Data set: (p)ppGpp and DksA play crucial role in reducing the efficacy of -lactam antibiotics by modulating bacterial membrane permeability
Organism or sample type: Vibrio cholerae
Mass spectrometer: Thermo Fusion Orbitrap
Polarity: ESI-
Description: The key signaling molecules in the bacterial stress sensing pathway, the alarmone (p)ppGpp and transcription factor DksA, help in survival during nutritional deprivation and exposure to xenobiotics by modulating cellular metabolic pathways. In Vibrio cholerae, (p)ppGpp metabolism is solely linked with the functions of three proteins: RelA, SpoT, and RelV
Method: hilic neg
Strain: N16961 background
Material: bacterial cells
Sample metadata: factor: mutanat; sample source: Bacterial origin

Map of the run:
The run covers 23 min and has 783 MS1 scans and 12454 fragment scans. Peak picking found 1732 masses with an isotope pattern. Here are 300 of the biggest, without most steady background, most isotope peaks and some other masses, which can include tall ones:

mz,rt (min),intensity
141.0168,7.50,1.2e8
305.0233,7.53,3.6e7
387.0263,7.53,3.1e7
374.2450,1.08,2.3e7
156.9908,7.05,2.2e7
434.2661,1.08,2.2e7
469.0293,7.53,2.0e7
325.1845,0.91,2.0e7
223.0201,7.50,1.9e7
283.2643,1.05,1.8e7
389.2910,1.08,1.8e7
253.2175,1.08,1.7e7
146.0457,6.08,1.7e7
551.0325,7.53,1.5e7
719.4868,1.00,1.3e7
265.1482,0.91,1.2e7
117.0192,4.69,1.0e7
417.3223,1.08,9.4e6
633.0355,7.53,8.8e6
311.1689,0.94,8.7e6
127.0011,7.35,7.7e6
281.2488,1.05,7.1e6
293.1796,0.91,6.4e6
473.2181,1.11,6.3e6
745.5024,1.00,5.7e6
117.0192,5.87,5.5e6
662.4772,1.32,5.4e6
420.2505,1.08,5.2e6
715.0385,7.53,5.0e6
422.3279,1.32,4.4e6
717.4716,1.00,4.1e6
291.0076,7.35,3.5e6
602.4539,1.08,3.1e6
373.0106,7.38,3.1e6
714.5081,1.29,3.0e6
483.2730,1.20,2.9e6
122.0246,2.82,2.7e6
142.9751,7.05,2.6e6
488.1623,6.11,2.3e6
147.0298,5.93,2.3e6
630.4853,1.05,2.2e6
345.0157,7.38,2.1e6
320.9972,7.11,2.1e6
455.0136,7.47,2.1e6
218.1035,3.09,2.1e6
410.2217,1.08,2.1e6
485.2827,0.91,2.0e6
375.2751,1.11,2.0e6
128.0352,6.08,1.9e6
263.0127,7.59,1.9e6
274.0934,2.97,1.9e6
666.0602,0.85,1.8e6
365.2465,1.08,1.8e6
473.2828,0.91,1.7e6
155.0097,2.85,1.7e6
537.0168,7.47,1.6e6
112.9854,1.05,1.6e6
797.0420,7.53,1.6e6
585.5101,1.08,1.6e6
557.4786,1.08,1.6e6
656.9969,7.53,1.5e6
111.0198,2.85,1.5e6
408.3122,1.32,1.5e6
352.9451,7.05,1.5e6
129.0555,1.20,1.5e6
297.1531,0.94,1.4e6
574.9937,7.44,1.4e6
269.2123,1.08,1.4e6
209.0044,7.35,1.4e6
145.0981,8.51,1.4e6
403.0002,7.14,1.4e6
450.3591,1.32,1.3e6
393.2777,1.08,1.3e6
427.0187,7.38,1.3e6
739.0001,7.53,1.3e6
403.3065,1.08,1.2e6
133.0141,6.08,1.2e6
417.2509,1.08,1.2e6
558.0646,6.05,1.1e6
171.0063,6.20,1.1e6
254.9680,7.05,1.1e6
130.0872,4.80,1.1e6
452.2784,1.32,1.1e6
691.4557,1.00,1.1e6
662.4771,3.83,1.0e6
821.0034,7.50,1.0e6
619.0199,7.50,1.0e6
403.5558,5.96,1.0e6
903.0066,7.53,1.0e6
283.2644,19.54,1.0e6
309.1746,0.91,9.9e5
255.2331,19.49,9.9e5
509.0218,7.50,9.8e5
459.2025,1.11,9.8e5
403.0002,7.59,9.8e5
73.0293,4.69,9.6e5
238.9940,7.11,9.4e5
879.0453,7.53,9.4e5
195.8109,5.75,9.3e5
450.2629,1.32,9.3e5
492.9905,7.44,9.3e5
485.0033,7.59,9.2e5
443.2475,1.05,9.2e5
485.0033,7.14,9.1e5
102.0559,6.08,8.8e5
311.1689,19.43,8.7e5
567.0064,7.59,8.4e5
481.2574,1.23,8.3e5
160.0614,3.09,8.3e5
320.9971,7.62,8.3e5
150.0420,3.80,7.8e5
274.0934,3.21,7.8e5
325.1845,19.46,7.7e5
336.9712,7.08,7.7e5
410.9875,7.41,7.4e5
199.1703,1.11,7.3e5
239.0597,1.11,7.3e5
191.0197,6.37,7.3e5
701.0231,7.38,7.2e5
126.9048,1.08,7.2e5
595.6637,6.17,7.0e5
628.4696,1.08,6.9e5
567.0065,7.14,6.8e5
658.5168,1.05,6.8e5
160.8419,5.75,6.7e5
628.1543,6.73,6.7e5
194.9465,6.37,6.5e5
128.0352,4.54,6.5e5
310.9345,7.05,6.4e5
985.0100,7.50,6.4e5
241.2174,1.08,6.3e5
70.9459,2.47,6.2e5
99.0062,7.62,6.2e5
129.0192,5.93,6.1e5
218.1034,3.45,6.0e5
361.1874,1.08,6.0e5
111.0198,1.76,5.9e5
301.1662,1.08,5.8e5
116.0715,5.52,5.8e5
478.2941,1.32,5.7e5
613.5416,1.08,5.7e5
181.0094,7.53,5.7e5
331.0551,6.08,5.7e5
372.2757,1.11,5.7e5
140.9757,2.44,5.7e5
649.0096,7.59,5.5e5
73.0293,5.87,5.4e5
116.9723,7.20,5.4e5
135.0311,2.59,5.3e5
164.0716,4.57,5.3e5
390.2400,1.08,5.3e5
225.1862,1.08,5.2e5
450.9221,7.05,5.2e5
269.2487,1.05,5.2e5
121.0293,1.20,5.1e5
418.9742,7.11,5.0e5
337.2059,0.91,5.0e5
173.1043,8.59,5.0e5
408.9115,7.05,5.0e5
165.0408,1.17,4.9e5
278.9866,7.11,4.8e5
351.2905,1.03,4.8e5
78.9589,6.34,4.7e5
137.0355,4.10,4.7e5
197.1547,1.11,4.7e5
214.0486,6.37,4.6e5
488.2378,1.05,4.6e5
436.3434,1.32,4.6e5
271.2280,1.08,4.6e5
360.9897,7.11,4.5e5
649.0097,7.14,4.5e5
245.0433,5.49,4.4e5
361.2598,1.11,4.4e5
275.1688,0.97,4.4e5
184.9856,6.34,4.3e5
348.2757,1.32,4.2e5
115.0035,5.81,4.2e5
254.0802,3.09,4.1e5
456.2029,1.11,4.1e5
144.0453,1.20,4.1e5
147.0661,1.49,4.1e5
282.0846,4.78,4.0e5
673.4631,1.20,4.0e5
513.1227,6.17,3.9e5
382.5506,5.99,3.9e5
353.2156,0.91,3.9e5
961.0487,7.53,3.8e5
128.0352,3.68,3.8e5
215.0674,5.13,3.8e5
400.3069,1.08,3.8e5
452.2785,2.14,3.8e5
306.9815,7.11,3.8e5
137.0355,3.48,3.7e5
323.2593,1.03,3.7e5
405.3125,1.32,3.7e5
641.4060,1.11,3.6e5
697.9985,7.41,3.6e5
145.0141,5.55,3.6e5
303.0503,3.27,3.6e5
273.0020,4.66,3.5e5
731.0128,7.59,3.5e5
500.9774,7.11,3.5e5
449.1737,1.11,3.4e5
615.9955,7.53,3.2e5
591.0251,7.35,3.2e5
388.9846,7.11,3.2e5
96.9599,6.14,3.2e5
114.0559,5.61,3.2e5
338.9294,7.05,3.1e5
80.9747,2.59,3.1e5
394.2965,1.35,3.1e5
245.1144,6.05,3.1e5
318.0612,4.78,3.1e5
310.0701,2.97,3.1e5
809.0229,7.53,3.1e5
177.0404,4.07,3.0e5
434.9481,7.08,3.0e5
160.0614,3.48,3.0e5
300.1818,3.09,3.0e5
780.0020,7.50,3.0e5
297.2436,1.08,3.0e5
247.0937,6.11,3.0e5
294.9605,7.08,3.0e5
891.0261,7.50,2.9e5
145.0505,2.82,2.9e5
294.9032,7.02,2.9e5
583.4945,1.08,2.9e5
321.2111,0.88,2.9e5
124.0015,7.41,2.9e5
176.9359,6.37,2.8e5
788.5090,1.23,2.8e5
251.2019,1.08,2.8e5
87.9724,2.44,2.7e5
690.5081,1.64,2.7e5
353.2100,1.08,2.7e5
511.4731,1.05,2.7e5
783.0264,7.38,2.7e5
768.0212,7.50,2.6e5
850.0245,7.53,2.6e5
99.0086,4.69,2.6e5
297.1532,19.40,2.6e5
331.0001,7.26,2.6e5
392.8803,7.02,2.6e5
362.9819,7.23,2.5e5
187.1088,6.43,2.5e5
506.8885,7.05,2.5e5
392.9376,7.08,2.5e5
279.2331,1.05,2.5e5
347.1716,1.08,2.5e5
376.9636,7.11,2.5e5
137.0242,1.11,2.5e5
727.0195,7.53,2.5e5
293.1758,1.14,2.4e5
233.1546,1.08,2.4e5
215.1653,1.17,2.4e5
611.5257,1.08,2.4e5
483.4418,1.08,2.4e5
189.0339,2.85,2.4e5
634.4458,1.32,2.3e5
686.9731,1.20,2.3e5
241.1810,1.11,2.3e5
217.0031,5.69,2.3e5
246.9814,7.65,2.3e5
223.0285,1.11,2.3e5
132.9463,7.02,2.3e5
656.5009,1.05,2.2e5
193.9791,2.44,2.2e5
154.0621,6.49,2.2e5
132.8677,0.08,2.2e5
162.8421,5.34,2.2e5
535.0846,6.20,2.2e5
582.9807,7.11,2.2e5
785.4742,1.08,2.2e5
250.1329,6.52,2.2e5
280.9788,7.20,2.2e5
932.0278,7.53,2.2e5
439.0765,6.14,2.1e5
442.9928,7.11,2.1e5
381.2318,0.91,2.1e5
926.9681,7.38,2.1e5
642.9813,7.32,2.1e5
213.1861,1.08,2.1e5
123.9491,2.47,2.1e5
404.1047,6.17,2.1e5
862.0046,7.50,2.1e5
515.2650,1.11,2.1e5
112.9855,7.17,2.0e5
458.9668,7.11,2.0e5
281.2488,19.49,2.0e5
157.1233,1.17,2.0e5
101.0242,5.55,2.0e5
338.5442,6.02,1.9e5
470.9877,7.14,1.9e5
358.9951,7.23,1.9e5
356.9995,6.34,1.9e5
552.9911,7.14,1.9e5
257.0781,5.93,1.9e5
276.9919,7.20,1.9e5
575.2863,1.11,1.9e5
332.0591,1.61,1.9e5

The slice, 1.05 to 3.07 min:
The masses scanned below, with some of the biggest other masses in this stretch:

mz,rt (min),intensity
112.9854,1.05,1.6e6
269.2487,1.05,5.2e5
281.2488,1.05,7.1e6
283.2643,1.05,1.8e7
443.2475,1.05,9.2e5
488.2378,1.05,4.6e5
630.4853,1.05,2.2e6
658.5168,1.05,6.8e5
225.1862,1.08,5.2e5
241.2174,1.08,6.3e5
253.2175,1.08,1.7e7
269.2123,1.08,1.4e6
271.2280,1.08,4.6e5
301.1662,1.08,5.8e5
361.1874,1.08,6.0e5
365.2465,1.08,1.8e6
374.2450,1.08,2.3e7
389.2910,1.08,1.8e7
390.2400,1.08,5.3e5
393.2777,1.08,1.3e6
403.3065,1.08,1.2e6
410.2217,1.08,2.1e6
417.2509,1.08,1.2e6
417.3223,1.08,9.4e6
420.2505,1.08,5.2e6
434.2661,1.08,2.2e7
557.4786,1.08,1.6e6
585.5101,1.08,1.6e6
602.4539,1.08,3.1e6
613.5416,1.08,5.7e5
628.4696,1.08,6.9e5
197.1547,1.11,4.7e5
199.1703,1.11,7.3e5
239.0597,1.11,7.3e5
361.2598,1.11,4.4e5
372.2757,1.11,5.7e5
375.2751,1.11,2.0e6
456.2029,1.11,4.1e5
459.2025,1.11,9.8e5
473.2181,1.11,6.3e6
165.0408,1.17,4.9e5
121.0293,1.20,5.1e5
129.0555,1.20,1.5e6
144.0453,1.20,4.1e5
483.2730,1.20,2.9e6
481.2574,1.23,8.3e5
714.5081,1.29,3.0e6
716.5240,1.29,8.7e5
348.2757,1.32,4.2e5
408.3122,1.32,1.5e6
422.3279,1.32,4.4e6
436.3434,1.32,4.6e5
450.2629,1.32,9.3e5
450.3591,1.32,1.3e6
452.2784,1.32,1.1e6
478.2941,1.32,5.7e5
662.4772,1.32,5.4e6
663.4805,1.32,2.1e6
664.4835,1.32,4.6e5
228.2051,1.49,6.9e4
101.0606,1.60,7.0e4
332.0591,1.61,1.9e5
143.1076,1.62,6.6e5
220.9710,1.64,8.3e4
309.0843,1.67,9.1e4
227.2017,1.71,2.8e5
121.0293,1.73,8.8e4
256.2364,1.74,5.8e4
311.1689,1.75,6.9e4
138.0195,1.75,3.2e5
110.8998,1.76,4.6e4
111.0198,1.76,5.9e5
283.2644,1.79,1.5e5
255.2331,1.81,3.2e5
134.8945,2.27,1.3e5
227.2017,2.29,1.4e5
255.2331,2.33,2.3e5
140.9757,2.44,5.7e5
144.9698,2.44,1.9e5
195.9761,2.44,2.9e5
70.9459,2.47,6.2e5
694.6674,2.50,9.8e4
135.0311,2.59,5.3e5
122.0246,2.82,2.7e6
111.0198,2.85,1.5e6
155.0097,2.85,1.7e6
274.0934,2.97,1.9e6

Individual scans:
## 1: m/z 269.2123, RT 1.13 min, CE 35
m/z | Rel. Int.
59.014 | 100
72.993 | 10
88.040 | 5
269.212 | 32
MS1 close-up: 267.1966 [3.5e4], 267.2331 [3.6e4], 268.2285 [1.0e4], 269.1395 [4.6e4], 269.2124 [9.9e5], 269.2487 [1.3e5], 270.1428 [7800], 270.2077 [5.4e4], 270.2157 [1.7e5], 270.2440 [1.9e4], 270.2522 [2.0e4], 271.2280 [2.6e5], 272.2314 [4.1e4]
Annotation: Likely formula C16H30O3 ([M-H]-, ion C16H29O3-). Confidence 0.89.
Annotated peaks: 59.014 C2H3O2- | 72.993 C2HO3- | 269.212 C16H29O3- precursor

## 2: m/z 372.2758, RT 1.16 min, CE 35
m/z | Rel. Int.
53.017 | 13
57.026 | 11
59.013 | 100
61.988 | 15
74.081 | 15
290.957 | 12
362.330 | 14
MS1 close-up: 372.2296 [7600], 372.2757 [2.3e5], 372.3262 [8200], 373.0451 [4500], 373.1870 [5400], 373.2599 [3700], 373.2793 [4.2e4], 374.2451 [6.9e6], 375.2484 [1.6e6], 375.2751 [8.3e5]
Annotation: The ion is C20H38NO5-. Confidence 0.92.
Annotated peaks: 59.013 C2H3O2-

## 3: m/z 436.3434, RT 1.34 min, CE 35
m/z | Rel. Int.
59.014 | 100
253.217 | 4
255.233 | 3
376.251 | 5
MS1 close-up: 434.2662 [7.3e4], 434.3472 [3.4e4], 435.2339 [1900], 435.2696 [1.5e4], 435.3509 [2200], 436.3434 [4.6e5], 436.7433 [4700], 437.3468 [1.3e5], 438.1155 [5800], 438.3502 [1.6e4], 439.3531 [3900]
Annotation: Ion C26H46NO4-; neutral C26H47NO4, RDBE 4; structure open.
Annotated peaks: 59.014 C2H3O2-

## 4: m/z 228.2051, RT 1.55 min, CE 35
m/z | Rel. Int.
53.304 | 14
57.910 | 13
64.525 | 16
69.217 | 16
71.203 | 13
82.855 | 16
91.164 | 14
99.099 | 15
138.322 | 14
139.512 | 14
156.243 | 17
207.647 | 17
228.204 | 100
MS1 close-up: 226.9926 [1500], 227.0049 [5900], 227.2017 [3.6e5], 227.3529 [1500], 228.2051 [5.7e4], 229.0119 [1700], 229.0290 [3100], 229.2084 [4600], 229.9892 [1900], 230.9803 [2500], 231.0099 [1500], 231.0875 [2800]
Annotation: Ion formula probably C14H27O2-. The selected precursor is its M+1 isotope peak.

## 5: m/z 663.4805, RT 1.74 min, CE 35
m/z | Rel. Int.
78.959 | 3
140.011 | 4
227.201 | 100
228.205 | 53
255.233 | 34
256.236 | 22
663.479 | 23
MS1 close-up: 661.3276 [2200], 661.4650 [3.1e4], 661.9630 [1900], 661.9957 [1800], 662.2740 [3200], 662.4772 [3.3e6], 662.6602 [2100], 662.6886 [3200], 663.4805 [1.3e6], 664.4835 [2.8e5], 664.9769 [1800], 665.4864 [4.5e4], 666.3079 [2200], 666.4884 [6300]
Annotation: Lipid PE 30:0 (C35H70NO8P, [M-H]-); chains and positions are not fixed. The selected precursor is its M+1 isotope peak. Confidence 0.92.

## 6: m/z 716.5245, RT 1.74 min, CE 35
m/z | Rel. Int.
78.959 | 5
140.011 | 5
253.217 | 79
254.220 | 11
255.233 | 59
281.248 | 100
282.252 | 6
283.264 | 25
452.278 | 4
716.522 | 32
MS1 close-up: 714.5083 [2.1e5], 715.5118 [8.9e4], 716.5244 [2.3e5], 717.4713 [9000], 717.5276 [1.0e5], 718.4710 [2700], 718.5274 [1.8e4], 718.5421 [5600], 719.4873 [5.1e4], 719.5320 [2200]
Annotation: phosphatidylethanolamine; PE 34:1; C39H76NO8P; [M-H]-. Only the total of carbons and double bonds is known.
Annotated peaks: 78.959 O3P- | 140.011 C2H7NO4P- | 253.217 C16H29O2- | 255.233 C16H31O2- | 281.248 C18H33O2- | 283.264 C18H35O2- | 716.522 C39H75NO8P- precursor

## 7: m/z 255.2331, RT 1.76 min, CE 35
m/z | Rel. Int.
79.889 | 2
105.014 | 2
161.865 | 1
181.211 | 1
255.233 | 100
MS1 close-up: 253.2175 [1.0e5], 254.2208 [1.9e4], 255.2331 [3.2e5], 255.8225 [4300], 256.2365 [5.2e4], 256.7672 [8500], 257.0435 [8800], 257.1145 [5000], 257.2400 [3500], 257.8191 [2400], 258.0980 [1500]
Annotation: Ion formula probably C16H31O2-. Possibly formed in the source.

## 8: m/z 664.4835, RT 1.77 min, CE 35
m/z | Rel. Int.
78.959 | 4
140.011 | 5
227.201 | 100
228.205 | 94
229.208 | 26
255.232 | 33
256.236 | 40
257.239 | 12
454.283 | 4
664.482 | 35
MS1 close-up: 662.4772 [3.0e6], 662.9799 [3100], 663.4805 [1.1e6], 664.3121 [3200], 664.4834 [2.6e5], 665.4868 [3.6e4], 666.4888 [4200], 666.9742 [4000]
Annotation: Ion formula probably C35H69NO8P-. The selected precursor is its M+2 isotope peak.

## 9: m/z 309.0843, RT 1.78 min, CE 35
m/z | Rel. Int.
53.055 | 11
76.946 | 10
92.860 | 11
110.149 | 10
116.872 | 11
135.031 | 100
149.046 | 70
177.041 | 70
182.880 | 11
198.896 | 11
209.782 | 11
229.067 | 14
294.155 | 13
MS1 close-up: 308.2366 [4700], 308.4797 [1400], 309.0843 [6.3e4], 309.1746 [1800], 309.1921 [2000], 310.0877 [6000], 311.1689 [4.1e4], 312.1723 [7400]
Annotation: Likely formula C12H14N4O6 ([M-H]-, ion C12H13N4O6-). This scan alone may not settle the call. Confidence 0.77.
Annotated peaks: 135.031 C5H3N4O- | 149.046 C6H5N4O- | 177.041 C7H5N4O2-

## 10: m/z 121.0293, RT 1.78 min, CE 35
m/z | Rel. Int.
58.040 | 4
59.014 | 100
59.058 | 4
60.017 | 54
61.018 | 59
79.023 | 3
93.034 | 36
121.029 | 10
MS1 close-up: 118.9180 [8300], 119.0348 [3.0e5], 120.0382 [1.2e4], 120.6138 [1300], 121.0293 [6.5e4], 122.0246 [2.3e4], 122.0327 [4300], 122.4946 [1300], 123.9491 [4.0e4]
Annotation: Likely formula C7H6O2 ([M-H]-, ion C7H5O2-).

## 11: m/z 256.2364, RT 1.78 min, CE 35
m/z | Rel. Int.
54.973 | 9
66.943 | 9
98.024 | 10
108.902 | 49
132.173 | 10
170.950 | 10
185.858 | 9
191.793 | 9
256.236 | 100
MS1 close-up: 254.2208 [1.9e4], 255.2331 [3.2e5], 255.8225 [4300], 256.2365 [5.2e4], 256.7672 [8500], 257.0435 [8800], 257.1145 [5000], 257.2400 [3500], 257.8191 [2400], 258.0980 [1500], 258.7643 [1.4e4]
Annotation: Ion formula probably C16H31O2-. The selected precursor is its M+1 isotope peak.

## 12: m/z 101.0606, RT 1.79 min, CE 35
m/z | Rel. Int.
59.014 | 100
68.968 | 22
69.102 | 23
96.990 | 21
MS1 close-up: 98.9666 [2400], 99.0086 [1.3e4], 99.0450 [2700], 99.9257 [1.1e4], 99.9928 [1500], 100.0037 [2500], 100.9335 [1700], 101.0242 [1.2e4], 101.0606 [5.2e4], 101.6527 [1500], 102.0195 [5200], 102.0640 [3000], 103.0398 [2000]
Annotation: Likely formula C5H10O2 ([M-H]-, ion C5H9O2-). This scan alone may not settle the call. Confidence 0.74.
Annotated peaks: 59.014 C2H3O2-

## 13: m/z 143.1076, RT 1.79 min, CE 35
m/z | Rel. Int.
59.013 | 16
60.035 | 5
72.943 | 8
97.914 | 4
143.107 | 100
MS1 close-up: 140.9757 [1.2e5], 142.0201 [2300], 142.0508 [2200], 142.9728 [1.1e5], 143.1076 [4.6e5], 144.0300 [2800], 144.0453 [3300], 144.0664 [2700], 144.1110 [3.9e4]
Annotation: Likely formula C8H16O2 ([M-H]-, ion C8H15O2-).

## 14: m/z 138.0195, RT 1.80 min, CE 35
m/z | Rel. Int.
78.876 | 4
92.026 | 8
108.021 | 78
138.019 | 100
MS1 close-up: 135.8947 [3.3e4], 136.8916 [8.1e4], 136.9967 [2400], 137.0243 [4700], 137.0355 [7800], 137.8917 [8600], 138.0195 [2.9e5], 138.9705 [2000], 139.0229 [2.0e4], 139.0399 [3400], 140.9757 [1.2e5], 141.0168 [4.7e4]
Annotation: Likely formula C6H5NO3 ([M-H]-, ion C6H4NO3-).

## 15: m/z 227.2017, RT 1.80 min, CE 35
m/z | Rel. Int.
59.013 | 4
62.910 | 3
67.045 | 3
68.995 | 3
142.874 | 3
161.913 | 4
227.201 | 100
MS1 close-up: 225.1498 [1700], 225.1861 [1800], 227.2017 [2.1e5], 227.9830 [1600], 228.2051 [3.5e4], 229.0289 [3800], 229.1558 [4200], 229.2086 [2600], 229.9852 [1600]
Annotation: The ion is C14H27O2-. Possibly formed in the source.

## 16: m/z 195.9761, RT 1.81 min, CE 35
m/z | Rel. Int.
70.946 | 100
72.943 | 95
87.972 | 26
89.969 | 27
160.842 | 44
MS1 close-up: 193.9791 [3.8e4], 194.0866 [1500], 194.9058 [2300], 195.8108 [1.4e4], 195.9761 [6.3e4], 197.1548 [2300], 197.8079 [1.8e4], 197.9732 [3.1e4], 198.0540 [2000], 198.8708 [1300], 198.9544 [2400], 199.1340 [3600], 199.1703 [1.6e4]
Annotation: Reads as inorganic or metal-containing ion. Confidence 0.80.

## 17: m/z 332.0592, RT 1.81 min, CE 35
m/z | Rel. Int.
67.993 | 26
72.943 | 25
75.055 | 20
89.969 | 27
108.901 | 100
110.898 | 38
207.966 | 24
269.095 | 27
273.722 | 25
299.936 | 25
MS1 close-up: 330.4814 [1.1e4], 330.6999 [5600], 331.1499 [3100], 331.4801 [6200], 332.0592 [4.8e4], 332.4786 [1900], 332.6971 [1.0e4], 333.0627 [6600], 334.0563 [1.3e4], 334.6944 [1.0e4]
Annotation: Reads as inorganic or metal-containing ion. Confidence 0.65.

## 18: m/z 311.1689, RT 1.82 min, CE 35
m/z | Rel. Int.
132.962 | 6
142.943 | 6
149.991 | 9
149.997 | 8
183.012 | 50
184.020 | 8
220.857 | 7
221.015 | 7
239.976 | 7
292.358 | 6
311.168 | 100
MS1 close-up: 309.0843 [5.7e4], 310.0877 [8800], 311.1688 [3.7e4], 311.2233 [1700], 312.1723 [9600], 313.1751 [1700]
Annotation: Likely formula C17H28O3S ([M-H]-, ion C17H27O3S-). Confidence 0.89. Class: Benzene and substituted derivatives. This scan alone may not settle the call.
Possible structures for C17H28O3S [M-H]- (probability): 4-undecan-3-ylbenzenesulfonic acid, CCCCCCCCC(CC)c1ccc(S(=O)(=O)O)cc1 (5%) | C11-LAS, CCCCCCC(CCCC)c1ccc(S(=O)(=O)O)cc1 (5%) | 4-undecan-4-ylbenzenesulfonic acid, CCCCCCCC(CCC)c1ccc(S(=O)(=O)O)cc1 (in silico) (3%) | 4-undecylbenzenesulfonic acid, CCCCCCCCCCCc1ccc(S(=O)(=O)O)cc1 (3%) | other (84%)
Annotated peaks: 183.012 C8H7O3S- | 184.020 C8H8O3S-• | 311.168 C17H27O3S- precursor

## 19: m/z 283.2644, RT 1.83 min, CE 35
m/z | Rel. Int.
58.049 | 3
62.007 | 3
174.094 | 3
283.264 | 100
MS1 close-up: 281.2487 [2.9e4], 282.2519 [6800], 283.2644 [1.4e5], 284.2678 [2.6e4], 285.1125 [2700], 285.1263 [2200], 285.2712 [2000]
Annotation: Ion formula probably C18H35O2-.

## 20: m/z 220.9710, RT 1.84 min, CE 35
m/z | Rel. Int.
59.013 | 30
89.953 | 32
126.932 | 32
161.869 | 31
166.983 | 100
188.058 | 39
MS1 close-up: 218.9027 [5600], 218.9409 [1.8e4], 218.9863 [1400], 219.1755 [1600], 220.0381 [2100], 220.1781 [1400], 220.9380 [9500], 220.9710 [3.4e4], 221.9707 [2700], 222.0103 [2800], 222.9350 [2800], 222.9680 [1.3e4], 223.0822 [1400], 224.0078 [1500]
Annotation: Reads as inorganic or metal-containing ion. Confidence 0.65.

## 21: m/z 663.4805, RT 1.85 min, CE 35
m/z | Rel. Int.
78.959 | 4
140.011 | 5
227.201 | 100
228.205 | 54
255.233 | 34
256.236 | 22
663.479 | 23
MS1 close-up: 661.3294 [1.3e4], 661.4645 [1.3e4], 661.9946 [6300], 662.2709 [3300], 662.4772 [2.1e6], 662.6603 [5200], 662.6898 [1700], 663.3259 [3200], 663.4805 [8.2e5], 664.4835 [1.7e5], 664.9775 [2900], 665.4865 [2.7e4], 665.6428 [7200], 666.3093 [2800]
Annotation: Lipid PE 30:0 (C35H70NO8P, [M-H]-); chains and positions are not fixed. The selected precursor is its M+1 isotope peak. Confidence 0.92.

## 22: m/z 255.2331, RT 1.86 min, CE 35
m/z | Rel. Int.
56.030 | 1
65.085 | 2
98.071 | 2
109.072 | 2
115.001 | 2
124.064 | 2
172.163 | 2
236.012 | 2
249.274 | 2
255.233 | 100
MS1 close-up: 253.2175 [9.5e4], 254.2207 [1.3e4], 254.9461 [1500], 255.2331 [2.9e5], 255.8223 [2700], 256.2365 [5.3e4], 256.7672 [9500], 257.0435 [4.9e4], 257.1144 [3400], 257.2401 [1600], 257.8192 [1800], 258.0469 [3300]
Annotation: Ion formula probably C16H31O2-. Possibly formed in the source.

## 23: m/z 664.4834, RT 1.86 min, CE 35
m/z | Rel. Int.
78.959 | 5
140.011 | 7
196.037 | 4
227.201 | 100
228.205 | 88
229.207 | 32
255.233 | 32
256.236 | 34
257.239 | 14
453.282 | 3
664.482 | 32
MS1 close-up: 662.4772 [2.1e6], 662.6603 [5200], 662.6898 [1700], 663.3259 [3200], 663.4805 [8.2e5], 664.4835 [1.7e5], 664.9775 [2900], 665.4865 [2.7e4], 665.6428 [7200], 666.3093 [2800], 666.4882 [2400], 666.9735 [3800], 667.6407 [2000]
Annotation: Ion formula probably C35H69NO8P-. The selected precursor is its M+2 isotope peak.

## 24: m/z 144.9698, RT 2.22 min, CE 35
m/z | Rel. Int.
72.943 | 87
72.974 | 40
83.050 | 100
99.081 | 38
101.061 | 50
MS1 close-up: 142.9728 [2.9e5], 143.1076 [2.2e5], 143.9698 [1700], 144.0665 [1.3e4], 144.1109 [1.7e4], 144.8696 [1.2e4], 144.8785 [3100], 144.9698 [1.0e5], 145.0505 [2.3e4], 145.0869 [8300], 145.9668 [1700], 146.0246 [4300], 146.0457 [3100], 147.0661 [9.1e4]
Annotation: Reads as inorganic or metal-containing ion. This scan alone may not settle the call. Confidence 0.78.

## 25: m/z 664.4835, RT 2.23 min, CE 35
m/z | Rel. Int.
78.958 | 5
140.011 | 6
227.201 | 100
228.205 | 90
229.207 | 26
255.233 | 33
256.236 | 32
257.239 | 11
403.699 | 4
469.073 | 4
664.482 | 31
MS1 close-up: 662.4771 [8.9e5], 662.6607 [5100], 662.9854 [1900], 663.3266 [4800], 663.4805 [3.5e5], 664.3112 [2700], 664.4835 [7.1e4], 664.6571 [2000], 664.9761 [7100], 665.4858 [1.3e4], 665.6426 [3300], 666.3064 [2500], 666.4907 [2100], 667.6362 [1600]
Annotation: Ion formula probably C35H69NO8P-. The selected precursor is its M+2 isotope peak.

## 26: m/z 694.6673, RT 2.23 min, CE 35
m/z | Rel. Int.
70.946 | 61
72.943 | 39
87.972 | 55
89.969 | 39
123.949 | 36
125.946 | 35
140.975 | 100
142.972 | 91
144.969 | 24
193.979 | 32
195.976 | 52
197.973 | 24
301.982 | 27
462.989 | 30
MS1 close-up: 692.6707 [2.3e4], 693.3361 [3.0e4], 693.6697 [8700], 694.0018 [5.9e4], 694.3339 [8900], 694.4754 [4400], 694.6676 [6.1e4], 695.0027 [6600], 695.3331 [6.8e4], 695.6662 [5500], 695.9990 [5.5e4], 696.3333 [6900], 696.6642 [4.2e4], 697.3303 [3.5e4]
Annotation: Reads as inorganic or metal-containing ion. Confidence 0.80. The spectrum may be mixed.

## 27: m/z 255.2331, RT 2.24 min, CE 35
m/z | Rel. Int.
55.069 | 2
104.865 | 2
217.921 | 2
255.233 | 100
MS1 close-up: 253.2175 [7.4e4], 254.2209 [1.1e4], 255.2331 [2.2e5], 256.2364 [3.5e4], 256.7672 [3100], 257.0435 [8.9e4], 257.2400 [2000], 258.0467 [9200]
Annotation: Ion formula probably C16H31O2-. Possibly formed in the source.

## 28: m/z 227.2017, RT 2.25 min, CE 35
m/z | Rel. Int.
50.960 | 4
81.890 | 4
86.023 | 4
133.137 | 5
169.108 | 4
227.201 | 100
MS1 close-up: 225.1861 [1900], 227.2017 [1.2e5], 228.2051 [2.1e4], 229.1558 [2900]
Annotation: Ion formula probably C14H27O2-. This scan alone may not settle the call.

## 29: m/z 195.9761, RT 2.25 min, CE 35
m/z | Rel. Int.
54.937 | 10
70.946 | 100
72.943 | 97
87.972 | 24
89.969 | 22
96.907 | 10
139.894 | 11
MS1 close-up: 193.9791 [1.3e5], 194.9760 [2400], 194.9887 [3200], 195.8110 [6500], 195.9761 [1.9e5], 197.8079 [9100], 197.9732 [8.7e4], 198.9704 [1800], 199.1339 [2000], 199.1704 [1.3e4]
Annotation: Reads as inorganic or metal-containing ion. Confidence 0.80.

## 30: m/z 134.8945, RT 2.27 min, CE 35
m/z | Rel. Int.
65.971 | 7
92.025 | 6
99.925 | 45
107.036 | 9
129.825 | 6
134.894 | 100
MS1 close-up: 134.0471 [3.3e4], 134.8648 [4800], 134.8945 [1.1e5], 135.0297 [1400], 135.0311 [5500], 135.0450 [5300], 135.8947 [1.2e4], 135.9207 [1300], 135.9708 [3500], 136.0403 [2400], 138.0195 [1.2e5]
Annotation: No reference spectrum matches. No formula scored well.

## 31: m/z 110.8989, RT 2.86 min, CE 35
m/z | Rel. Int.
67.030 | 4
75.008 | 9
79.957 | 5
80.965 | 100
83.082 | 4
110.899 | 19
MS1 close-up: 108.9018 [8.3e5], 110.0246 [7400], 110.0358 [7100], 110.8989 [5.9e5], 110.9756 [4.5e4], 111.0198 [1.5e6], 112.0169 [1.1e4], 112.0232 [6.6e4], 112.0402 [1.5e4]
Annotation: Reads as inorganic or metal-containing ion. Confidence 0.80. The spectrum may be mixed.

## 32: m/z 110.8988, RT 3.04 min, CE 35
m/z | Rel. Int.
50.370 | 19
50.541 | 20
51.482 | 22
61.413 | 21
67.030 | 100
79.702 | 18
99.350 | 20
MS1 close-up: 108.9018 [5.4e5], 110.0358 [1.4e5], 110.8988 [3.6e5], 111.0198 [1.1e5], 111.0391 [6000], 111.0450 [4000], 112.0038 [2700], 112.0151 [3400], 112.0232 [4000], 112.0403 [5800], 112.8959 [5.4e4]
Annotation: Reads as inorganic or metal-containing ion. This scan alone may not settle the call. Confidence 0.78.

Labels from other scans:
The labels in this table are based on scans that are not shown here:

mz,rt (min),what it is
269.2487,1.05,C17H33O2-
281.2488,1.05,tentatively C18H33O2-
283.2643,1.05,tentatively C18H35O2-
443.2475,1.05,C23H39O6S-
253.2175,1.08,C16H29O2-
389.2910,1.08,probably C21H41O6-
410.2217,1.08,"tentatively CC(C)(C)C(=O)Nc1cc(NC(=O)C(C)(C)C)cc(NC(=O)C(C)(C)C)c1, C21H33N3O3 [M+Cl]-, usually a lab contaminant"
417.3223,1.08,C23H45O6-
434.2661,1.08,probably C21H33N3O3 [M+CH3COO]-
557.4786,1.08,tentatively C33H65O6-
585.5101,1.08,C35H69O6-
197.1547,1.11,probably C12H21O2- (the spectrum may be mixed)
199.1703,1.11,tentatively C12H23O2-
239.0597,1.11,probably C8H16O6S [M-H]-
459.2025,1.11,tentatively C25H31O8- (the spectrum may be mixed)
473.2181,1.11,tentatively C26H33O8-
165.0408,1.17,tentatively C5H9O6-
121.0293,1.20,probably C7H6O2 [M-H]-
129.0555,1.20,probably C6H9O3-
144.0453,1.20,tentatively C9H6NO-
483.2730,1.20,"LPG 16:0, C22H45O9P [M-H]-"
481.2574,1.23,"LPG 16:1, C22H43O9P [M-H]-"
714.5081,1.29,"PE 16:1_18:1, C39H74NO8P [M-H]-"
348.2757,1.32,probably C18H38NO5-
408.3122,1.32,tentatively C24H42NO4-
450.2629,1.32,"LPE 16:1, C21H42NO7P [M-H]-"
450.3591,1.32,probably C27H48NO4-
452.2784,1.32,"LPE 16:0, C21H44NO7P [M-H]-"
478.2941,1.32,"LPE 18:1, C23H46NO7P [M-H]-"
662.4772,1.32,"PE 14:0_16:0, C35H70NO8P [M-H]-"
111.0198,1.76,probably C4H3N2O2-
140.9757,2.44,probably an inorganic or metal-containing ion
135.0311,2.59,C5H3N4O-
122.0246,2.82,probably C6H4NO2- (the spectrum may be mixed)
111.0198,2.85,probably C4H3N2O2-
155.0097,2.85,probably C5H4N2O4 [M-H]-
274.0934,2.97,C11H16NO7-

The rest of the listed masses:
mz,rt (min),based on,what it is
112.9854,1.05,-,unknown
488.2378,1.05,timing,"probably [M+CF3COO]- of the molecule that gives 410.2217 (C21H33N3O3), usually a lab contaminant"
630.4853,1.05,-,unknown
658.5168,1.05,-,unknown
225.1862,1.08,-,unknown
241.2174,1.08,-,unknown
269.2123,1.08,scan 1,probably C16H30O3 [M-H]-
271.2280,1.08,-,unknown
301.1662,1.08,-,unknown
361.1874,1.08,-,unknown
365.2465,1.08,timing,probably [M+Cl]- of the molecule that gives 389.2910 (C19H38O4)
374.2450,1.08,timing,"probably [M-H]- of the molecule that gives 410.2217 (C21H33N3O3), usually a lab contaminant"
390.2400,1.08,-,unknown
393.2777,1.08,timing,probably [M+Cl]- of the molecule that gives 417.3223 (C21H42O4)
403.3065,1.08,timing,probably [M+HCOO]- of the molecule that gives 417.3223 (C21H42O4)
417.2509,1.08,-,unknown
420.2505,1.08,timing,"probably [M+HCOO]- of the molecule that gives 410.2217 (C21H33N3O3), usually a lab contaminant"
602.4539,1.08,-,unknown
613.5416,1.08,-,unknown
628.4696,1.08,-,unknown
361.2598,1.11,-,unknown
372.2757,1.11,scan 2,C20H38NO5-
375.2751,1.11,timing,probably [M+HCOO]- of the molecule that gives 389.2910 (C19H38O4)
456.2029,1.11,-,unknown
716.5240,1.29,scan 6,"PE 34:1, C39H76NO8P [M-H]-"
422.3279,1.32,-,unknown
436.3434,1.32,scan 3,C26H46NO4-
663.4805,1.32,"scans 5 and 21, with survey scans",probably an isotope peak of 662.4772
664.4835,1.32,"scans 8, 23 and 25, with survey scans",probably an isotope peak of 662.4772
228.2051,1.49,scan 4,perhaps an isotope peak of C14H27O2-
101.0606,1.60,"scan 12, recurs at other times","probably C5H10O2 [M-H]- (perhaps background, or a peak's tail)"
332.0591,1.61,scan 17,probably an inorganic or metal-containing ion
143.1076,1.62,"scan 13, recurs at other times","probably C8H16O2 [M-H]- (perhaps background, or a peak's tail)"
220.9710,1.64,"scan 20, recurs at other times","probably an inorganic or metal-containing ion (perhaps background, or a peak's tail)"
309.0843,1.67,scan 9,probably C12H14N4O6 [M-H]-
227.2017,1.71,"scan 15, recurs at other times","probably C14H27O2- (perhaps background, or a peak's tail)"
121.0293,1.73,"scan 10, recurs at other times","probably C7H6O2 [M-H]- (perhaps background, or a peak's tail)"
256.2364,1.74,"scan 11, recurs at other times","perhaps an isotope peak of C16H31O2- (perhaps background, or a peak's tail)"
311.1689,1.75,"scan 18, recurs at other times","probably C17H28O3S [M-H]- (perhaps background, or a peak's tail)"
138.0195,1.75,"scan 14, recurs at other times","probably C6H5NO3 [M-H]- (perhaps background, or a peak's tail)"
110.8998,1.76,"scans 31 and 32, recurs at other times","probably an inorganic or metal-containing ion (perhaps background, or a peak's tail)"
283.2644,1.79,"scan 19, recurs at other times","tentatively C18H35O2- (perhaps background, or a peak's tail)"
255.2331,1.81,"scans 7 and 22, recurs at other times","tentatively C16H31O2- (perhaps background, or a peak's tail)"
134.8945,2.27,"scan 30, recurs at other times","unknown (perhaps background, or a peak's tail)"
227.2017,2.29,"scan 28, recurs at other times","tentatively C14H27O2- (perhaps background, or a peak's tail)"
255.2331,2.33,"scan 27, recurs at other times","tentatively C16H31O2- (perhaps background, or a peak's tail)"
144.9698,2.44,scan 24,probably an inorganic or metal-containing ion
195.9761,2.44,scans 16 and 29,probably an inorganic or metal-containing ion
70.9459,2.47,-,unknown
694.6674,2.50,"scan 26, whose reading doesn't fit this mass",unknown

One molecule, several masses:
- At 1.08 min, 4 masses probably come from one molecule, tentatively CC(C)(C)C(=O)Nc1cc(NC(=O)C(C)(C)C)cc(NC(=O)C(C)(C)C)c1 (C21H33N3O3), usually a lab contaminant: 410.2217 [M+Cl]-, 374.2450 [M-H]-, 420.2505 [M+HCOO]- and 488.2378 [M+CF3COO]-.
- At 1.08 min, 3 masses probably come from one molecule, C19H38O4: 389.2910 [M+CH3COO]-, 375.2751 [M+HCOO]- and 365.2465 [M+Cl]-.
- At 1.08 min, 3 masses probably come from one molecule, C21H42O4: 417.3223 [M+CH3COO]-, 403.3065 [M+HCOO]- and 393.2777 [M+Cl]-.